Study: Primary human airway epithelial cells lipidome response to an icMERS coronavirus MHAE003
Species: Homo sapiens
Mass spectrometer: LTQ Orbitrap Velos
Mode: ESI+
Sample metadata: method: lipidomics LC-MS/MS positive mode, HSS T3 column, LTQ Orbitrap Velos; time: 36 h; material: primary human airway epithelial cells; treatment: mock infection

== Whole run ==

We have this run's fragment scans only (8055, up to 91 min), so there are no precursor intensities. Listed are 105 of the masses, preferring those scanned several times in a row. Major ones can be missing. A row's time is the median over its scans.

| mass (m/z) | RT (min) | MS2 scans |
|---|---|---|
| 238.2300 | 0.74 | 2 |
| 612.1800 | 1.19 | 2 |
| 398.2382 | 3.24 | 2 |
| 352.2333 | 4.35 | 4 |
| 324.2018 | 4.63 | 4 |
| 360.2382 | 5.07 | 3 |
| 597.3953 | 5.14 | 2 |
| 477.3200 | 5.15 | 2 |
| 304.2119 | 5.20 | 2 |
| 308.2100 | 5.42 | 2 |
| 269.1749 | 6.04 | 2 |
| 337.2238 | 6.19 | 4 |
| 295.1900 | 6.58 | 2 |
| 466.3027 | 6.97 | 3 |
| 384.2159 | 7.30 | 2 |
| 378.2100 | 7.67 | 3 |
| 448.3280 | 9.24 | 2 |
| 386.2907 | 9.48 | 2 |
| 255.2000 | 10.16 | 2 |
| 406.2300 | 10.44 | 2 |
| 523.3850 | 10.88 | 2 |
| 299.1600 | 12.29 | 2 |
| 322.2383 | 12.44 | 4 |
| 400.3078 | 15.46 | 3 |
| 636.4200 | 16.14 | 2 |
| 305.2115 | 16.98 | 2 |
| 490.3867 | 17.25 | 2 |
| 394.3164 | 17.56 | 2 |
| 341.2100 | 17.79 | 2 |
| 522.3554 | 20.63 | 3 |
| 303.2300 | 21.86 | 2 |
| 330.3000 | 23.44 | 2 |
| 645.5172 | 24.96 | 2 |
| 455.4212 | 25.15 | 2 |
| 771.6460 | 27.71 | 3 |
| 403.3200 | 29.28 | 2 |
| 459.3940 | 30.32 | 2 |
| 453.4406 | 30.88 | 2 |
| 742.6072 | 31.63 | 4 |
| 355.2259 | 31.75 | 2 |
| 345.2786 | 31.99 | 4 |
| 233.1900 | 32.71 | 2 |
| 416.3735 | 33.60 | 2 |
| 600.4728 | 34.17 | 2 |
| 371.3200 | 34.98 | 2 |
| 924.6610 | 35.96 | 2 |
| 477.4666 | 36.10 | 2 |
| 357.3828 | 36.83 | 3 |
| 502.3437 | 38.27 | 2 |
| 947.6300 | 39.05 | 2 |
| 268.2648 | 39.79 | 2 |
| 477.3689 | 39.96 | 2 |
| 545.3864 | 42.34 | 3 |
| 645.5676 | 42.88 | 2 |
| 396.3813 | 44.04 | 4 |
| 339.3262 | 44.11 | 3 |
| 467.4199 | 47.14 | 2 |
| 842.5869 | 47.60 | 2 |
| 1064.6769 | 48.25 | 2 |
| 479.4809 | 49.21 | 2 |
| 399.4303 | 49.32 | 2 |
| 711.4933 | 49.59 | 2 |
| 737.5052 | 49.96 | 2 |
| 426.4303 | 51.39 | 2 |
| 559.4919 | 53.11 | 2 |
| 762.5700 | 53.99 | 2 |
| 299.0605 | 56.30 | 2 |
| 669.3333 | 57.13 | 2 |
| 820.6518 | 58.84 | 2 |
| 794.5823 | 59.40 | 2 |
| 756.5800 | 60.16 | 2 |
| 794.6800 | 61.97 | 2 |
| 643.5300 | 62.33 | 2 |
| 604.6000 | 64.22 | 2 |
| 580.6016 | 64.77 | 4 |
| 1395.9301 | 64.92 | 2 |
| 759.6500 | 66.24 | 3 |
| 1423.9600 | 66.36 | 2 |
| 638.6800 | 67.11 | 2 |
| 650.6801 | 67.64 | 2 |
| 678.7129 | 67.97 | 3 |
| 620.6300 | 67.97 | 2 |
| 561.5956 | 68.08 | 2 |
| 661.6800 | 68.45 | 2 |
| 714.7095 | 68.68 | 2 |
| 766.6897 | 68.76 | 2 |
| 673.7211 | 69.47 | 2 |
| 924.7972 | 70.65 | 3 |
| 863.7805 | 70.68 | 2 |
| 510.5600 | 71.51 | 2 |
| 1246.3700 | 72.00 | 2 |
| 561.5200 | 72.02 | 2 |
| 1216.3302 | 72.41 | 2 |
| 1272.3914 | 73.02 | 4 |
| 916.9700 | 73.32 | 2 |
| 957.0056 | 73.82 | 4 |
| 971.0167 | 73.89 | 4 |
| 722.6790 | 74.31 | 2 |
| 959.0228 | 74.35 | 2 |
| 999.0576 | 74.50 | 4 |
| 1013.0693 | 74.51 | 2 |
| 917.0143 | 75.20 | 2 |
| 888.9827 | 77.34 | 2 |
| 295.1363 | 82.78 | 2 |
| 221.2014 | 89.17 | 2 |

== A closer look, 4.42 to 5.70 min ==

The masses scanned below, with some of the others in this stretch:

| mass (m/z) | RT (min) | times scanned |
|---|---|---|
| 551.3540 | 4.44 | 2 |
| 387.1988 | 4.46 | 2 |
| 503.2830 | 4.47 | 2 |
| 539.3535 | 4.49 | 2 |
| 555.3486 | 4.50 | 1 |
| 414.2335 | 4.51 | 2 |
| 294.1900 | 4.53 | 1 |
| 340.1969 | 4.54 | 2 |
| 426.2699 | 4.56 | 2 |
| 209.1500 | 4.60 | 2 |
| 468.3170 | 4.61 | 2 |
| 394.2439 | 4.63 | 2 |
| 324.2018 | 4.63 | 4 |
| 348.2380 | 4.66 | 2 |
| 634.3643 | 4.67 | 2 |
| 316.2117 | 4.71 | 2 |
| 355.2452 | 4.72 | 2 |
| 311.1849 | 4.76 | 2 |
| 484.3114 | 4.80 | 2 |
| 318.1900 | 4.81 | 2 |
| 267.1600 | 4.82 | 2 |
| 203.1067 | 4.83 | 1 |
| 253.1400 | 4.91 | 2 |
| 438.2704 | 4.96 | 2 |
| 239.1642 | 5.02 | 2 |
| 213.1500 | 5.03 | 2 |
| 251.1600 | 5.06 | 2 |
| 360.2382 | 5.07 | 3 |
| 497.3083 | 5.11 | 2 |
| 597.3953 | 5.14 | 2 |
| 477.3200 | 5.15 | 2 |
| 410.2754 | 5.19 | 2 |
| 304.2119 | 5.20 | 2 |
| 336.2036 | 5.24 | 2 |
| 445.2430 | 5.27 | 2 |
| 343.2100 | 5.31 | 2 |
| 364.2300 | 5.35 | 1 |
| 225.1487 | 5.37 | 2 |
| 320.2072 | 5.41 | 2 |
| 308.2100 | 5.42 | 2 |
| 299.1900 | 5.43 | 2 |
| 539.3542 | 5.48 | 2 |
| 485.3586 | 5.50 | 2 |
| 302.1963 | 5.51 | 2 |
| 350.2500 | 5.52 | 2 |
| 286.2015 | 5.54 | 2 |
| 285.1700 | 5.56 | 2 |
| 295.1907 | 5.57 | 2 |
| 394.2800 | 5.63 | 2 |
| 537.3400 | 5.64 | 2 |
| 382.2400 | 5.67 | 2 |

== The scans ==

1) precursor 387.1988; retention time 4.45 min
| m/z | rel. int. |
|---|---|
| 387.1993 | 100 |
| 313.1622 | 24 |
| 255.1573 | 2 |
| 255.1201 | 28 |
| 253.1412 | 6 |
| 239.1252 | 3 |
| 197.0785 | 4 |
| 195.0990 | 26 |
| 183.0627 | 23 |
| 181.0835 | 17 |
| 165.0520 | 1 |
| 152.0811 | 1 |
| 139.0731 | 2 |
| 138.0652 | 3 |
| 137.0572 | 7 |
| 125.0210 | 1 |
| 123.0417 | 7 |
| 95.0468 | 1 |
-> Likely formula C17H32O8 ([M+Na]+, ion C17H32NaO8+). Confidence 0.86.
Peak assignments:
387.1993 precursor
255.1573 C12H24NaO4+
255.1201 C11H20NaO5+
253.1412 C12H22NaO4+
239.1252 C11H20NaO4+
197.0785 C8H14NaO4+
195.0990 C9H16NaO3+
183.0627 C7H12NaO4+
181.0835 C8H14NaO3+
165.0520 C7H10NaO3+
139.0731 C6H12NaO2+
137.0572 C6H10NaO2+
125.0210 C4H6NaO3+
123.0417 C5H8NaO2+
95.0468 C4H8NaO+

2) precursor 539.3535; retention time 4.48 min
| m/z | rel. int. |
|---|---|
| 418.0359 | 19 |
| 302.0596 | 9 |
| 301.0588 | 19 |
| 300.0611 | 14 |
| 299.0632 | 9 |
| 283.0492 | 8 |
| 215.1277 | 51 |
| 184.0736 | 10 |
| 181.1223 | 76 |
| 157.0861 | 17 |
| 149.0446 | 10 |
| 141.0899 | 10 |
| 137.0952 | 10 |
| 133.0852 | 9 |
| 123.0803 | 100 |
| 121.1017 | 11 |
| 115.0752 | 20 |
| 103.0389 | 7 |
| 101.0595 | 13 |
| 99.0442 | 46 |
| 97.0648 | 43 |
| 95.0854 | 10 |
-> By mass alone: 121.1017 C9H13+, 103.0389 C4H7O3+, 95.0854 C7H11+. Formula candidates: C25H51N2O10+, score 0.09.

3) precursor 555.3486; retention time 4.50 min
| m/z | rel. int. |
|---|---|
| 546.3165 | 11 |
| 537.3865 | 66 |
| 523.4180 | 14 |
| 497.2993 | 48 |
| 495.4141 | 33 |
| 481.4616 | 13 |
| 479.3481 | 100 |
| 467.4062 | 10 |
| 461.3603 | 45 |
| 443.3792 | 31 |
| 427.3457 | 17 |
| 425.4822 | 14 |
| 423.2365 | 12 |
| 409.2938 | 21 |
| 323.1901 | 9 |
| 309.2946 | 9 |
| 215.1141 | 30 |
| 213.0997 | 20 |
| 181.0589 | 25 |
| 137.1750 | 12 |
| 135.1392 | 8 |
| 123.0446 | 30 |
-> Mass differences fit C6H10O4 to 409.2938. By mass alone: 123.0446 C7H7O2+.

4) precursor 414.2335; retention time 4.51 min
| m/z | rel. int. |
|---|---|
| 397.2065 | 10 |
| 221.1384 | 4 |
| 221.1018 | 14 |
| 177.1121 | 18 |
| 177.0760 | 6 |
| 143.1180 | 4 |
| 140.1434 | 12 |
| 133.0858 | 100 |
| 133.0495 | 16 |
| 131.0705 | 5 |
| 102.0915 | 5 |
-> By mass alone: 140.1434 C9H18N+.

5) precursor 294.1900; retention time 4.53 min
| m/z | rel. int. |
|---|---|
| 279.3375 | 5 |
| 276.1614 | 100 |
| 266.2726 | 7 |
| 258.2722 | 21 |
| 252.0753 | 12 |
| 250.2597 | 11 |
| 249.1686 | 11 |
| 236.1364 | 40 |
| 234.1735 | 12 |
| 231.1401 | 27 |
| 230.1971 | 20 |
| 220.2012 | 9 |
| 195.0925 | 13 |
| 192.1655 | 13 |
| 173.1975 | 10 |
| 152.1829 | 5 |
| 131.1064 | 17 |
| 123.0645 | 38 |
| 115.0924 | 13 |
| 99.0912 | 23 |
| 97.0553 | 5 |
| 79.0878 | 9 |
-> Mass differences fit CH3NO to 249.1686. By mass alone: 99.0912 C5H11N2+.

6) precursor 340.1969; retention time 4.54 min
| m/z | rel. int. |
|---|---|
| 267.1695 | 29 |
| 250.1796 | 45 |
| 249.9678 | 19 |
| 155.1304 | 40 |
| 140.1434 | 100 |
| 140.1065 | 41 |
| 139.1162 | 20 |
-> By mass alone: 140.1434 C9H18N+.

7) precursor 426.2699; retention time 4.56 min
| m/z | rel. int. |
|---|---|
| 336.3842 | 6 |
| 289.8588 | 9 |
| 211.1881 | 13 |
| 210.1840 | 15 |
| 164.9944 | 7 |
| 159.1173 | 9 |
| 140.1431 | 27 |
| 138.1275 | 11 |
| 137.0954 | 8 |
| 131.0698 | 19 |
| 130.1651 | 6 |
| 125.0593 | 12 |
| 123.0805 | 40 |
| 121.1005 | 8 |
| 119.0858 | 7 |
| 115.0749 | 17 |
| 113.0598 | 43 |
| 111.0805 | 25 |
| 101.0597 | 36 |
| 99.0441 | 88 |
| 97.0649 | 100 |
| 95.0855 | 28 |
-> Ion formula probably C19H40NO9+. Confidence 0.83.
Peak assignments:
210.1840 C13H24NO+
159.1173 C12H15+
137.0954 C9H13O+
131.0698 C6H11O3+
125.0593 C7H9O2+
123.0805 C8H11O+
121.1005 C9H13+
119.0858 C9H11+
115.0749 C6H11O2+
113.0598 C6H9O2+
111.0805 C7H11O+
101.0597 C5H9O2+
99.0441 C5H7O2+
97.0649 C6H9O+
95.0855 C7H11+

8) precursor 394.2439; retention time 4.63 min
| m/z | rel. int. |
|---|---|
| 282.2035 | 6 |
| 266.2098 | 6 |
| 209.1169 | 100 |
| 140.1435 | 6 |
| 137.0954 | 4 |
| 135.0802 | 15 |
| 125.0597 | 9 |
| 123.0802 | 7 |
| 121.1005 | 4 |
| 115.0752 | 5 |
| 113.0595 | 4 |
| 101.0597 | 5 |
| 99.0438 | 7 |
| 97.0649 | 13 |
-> Formula candidates: C18H36NO8+, score 0.62. If C18H36NO8+: peaks explained: 266.2098 C16H28NO2+, 209.1169 C12H17O3+, 137.0954 C9H13O+, 135.0802 C9H11O+, 125.0597 C7H9O2+, 123.0802 C8H11O+, 121.1005 C9H13+, 115.0752 C6H11O2+, 113.0595 C6H9O2+, 101.0597 C5H9O2+, 99.0438 C5H7O2+, 97.0649 C6H9O+.

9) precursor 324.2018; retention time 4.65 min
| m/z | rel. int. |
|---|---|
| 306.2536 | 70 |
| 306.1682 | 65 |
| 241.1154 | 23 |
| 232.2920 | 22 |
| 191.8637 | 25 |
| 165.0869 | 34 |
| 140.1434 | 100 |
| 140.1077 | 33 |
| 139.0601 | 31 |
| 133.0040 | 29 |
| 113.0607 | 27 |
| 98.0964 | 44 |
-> By mass alone: 140.1434 C9H18N+, 140.1077 C8H14NO+, 113.0607 C6H9O2+, 98.0964 C6H12N+.

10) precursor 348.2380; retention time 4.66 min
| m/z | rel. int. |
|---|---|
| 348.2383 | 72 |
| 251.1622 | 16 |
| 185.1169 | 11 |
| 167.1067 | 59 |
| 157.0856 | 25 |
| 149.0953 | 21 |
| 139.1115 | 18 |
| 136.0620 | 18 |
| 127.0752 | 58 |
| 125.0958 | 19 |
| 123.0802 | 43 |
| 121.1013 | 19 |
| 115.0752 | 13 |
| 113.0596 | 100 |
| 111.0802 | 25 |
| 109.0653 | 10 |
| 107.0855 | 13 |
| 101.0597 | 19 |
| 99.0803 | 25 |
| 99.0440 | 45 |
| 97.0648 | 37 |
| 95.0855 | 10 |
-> Ion formula probably C17H34NO6+. Confidence 0.78.
Peak assignments:
348.2383 precursor
251.1622 C15H23O3+
185.1169 C10H17O3+
167.1067 C10H15O2+
157.0856 C8H13O3+
149.0953 C10H13O+
139.1115 C9H15O+
127.0752 C7H11O2+
125.0958 C8H13O+
123.0802 C8H11O+
121.1013 C9H13+
115.0752 C6H11O2+
113.0596 C6H9O2+
111.0802 C7H11O+
109.0653 C7H9O+
107.0855 C8H11+
101.0597 C5H9O2+
99.0803 C6H11O+
99.0440 C5H7O2+
97.0648 C6H9O+
95.0855 C7H11+

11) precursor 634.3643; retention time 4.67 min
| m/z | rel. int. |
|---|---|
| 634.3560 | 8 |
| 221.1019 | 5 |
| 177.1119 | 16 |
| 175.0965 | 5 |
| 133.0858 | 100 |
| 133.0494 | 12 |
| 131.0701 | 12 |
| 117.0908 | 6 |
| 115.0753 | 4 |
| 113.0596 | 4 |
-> Likely formula C27H52O15 ([M+NH4]+, ion C27H56NO15+). Confidence 0.87.
Candidates for C27H52O15 [M+NH4]+, with the chance of each:
C=COCCOCCOCCOCCOCCOCCOCCOCCOCCOCCOCCOCCOC(=O)O (in silico) (0.09)
CC(=O)OCCOCCOCCOCCOCCOCCOCCOCCOCCOCCOCCOCCC(=O)O (0.03)
C=COC(=O)OCCOCCOCCOCCOCCOCCOCCOCCOCCOCCOCCOCCO (in silico) (0.03)
other (0.85)
Peak assignments:
221.1019 C9H17O6+
177.1119 C8H17O4+
175.0965 C8H15O4+
133.0858 C6H13O3+
133.0494 C5H9O4+
131.0701 C6H11O3+
117.0908 C6H13O2+
115.0753 C6H11O2+
113.0596 C6H9O2+

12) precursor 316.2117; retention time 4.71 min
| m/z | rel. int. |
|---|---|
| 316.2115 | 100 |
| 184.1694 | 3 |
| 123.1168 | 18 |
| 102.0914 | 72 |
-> Likely formula C16H29NO5 ([M+H]+, ion C16H30NO5+). Confidence 0.90. Class: Fatty Acyls.
Candidates for C16H29NO5 [M+H]+, with the chance of each:
COC(=O)CCC(=O)OCCN1C(C)(C)CC(O)CC1(C)C (0.11)
CC1(C)CC(OC(=O)CCCC(=O)O)CC(C)(C)N1CCO (in silico) (0.03)
COC(=O)CCC(=O)OC1CC(C)(C)N(CCO)C(C)(C)C1 (in silico) (0.03)
other (0.83)
Peak assignments:
316.2115 precursor
184.1694 C11H22NO+
123.1168 C9H15+
102.0914 C5H12NO+

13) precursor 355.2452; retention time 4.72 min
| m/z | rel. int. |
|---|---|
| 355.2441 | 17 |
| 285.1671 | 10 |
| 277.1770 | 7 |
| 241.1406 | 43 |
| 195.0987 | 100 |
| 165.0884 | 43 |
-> Formula candidates: C18H36NaO5+, score 0.11.

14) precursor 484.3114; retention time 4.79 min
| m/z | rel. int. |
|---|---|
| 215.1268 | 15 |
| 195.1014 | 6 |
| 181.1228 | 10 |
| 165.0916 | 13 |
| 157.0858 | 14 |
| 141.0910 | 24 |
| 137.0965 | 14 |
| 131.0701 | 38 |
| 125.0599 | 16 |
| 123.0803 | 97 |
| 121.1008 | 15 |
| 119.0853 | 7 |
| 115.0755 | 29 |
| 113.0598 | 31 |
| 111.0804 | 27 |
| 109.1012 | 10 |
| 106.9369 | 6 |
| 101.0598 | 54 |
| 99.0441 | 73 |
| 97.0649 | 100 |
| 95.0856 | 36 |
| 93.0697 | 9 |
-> Likely formula C22H42O10 ([M+NH4]+, ion C22H46NO10+). Confidence 0.73.
Peak assignments:
215.1268 C11H19O4+
195.1014 C11H15O3+
181.1228 C11H17O2+
165.0916 C10H13O2+
157.0858 C8H13O3+
141.0910 C8H13O2+
137.0965 C9H13O+
131.0701 C6H11O3+
125.0599 C7H9O2+
123.0803 C8H11O+
121.1008 C9H13+
119.0853 C9H11+
115.0755 C6H11O2+
113.0598 C6H9O2+
111.0804 C7H11O+
109.1012 C8H13+
101.0598 C5H9O2+
99.0441 C5H7O2+
97.0649 C6H9O+
95.0856 C7H11+
93.0697 C7H9+

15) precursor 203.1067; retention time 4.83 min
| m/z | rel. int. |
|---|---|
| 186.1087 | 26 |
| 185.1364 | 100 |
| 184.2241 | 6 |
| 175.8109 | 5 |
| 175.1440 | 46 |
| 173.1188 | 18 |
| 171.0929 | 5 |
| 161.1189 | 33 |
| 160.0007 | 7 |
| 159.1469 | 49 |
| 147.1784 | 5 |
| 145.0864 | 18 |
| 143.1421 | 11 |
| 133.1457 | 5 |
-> Composition C13H15O2+; not identified further. A better scan would help confirm this. Some main peaks are unassigned, so the spectrum may be mixed.

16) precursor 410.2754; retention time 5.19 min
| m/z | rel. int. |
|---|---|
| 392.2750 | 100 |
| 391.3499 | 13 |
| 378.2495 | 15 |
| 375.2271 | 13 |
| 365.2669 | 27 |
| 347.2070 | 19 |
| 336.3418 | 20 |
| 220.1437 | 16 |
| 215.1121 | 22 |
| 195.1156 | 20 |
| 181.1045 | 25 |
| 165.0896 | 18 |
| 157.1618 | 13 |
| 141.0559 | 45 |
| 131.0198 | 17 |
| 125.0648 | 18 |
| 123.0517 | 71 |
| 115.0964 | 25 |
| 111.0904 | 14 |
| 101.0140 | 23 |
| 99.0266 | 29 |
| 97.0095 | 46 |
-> Ion formula probably C19H40NO8+. A better scan would help confirm this. Some main peaks are unassigned, so the spectrum may be mixed.

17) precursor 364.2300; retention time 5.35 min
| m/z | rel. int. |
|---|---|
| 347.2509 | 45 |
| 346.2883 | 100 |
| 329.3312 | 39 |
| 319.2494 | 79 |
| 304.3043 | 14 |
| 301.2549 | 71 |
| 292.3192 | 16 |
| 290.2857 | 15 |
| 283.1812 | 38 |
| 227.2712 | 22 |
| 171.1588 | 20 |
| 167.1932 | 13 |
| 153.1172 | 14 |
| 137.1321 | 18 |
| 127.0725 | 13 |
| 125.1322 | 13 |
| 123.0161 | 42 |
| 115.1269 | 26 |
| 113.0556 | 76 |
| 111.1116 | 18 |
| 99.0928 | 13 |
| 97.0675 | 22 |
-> By mass alone: 137.1321 C10H17+, 125.1322 C9H17+.

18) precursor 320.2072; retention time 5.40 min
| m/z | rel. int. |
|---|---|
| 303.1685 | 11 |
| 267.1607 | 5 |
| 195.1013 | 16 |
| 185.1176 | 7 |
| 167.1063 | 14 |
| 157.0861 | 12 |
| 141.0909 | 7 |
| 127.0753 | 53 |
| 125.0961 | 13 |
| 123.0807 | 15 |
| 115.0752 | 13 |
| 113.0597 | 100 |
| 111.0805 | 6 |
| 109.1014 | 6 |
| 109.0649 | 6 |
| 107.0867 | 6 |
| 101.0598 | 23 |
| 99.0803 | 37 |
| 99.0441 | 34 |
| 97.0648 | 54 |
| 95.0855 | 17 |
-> Likely formula C15H26O6 ([M+NH4]+, ion C15H30NO6+). Confidence 0.95.
Candidates for C15H26O6 [M+NH4]+, with the chance of each:
CC1(C)OCC(C2OC(C)(C)OC2C2COC(C)(C)O2)O1 (0.12)
other (0.88)
Peak assignments:
267.1607 C15H23O4+
185.1176 C10H17O3+
167.1063 C10H15O2+
157.0861 C8H13O3+
141.0909 C8H13O2+
127.0753 C7H11O2+
125.0961 C8H13O+
123.0807 C8H11O+
115.0752 C6H11O2+
113.0597 C6H9O2+
111.0805 C7H11O+
109.1014 C8H13+
109.0649 C7H9O+
101.0598 C5H9O2+
99.0803 C6H11O+
99.0441 C5H7O2+
97.0648 C6H9O+
95.0855 C7H11+

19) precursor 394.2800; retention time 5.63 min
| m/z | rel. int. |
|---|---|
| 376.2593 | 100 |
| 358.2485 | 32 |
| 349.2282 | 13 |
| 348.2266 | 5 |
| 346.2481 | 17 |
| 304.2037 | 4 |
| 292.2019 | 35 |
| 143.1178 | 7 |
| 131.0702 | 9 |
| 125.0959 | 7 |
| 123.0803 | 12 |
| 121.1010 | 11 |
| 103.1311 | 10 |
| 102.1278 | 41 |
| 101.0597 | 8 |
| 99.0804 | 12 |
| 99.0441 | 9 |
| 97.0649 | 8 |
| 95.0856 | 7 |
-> By mass alone: 121.1010 C9H13+, 102.1278 C6H16N+, 95.0856 C7H11+.

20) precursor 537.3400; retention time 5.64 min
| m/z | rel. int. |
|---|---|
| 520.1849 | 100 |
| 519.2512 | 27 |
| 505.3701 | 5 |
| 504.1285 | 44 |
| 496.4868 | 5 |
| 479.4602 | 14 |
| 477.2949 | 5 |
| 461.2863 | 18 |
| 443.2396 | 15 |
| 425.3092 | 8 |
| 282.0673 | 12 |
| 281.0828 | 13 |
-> Reads as siloxane background ion. A better scan would help confirm this. Confidence 0.93.

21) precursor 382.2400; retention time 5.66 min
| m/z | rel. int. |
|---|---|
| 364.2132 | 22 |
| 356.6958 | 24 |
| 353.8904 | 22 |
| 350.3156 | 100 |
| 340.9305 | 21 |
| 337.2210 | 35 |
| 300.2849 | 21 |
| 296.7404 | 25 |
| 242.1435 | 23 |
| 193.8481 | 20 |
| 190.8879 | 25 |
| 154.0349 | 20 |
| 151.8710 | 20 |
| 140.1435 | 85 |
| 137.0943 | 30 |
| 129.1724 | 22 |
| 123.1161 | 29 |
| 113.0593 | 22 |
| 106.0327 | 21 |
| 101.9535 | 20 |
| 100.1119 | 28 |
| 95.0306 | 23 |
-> Mass differences fit CH3NO to 337.2210. By mass alone: 140.1435 C9H18N+, 123.1161 C9H15+, 100.1119 C6H14N+.

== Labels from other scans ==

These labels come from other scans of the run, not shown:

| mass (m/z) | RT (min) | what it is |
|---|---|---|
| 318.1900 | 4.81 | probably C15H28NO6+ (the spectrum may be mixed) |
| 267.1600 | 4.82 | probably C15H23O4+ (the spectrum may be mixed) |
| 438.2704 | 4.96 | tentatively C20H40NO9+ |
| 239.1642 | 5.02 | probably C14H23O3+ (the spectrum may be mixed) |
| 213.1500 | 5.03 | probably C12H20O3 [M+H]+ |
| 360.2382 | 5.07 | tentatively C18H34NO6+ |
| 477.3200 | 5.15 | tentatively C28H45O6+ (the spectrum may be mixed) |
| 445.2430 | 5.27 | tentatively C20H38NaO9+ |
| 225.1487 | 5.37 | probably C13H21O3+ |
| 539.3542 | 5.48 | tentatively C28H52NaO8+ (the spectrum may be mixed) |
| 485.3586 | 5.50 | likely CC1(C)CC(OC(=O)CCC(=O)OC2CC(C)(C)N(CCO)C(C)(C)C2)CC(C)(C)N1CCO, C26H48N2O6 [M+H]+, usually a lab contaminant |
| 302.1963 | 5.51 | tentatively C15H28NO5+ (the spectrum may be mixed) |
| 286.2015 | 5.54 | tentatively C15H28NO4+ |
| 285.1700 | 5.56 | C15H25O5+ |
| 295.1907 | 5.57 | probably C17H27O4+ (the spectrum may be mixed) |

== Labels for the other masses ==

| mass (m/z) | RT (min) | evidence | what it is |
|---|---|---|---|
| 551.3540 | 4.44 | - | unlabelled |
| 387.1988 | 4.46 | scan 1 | probably C17H32O8 [M+Na]+ |
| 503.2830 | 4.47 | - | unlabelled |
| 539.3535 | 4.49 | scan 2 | unlabelled |
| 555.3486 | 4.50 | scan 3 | unlabelled |
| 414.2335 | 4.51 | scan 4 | unlabelled |
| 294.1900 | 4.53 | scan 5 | unlabelled |
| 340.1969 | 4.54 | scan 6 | unlabelled |
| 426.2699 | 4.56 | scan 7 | tentatively C19H40NO9+ |
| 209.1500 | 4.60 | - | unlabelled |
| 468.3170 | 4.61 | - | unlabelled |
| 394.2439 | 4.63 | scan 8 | unlabelled |
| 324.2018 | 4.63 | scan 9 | unlabelled |
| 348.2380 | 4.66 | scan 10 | tentatively C17H34NO6+ |
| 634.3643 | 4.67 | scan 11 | probably C27H52O15 [M+NH4]+ |
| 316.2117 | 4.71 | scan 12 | probably C16H29NO5 [M+H]+ |
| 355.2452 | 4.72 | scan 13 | unlabelled |
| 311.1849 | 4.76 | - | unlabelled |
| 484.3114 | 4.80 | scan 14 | probably C22H42O10 [M+NH4]+ |
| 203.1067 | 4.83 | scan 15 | probably C13H15O2+ (the spectrum may be mixed) |
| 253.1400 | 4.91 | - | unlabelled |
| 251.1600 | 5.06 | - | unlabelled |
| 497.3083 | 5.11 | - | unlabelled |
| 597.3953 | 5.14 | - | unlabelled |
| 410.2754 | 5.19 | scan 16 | tentatively C19H40NO8+ (the spectrum may be mixed) |
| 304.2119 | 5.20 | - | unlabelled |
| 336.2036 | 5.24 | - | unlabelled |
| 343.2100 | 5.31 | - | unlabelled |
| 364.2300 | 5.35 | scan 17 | unlabelled |
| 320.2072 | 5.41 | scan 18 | probably C15H26O6 [M+NH4]+ |
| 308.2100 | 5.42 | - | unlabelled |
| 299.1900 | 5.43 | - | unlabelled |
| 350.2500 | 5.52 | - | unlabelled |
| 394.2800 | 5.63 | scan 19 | unlabelled |
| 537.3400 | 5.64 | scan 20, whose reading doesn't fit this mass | unlabelled |
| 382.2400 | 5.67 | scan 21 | unlabelled |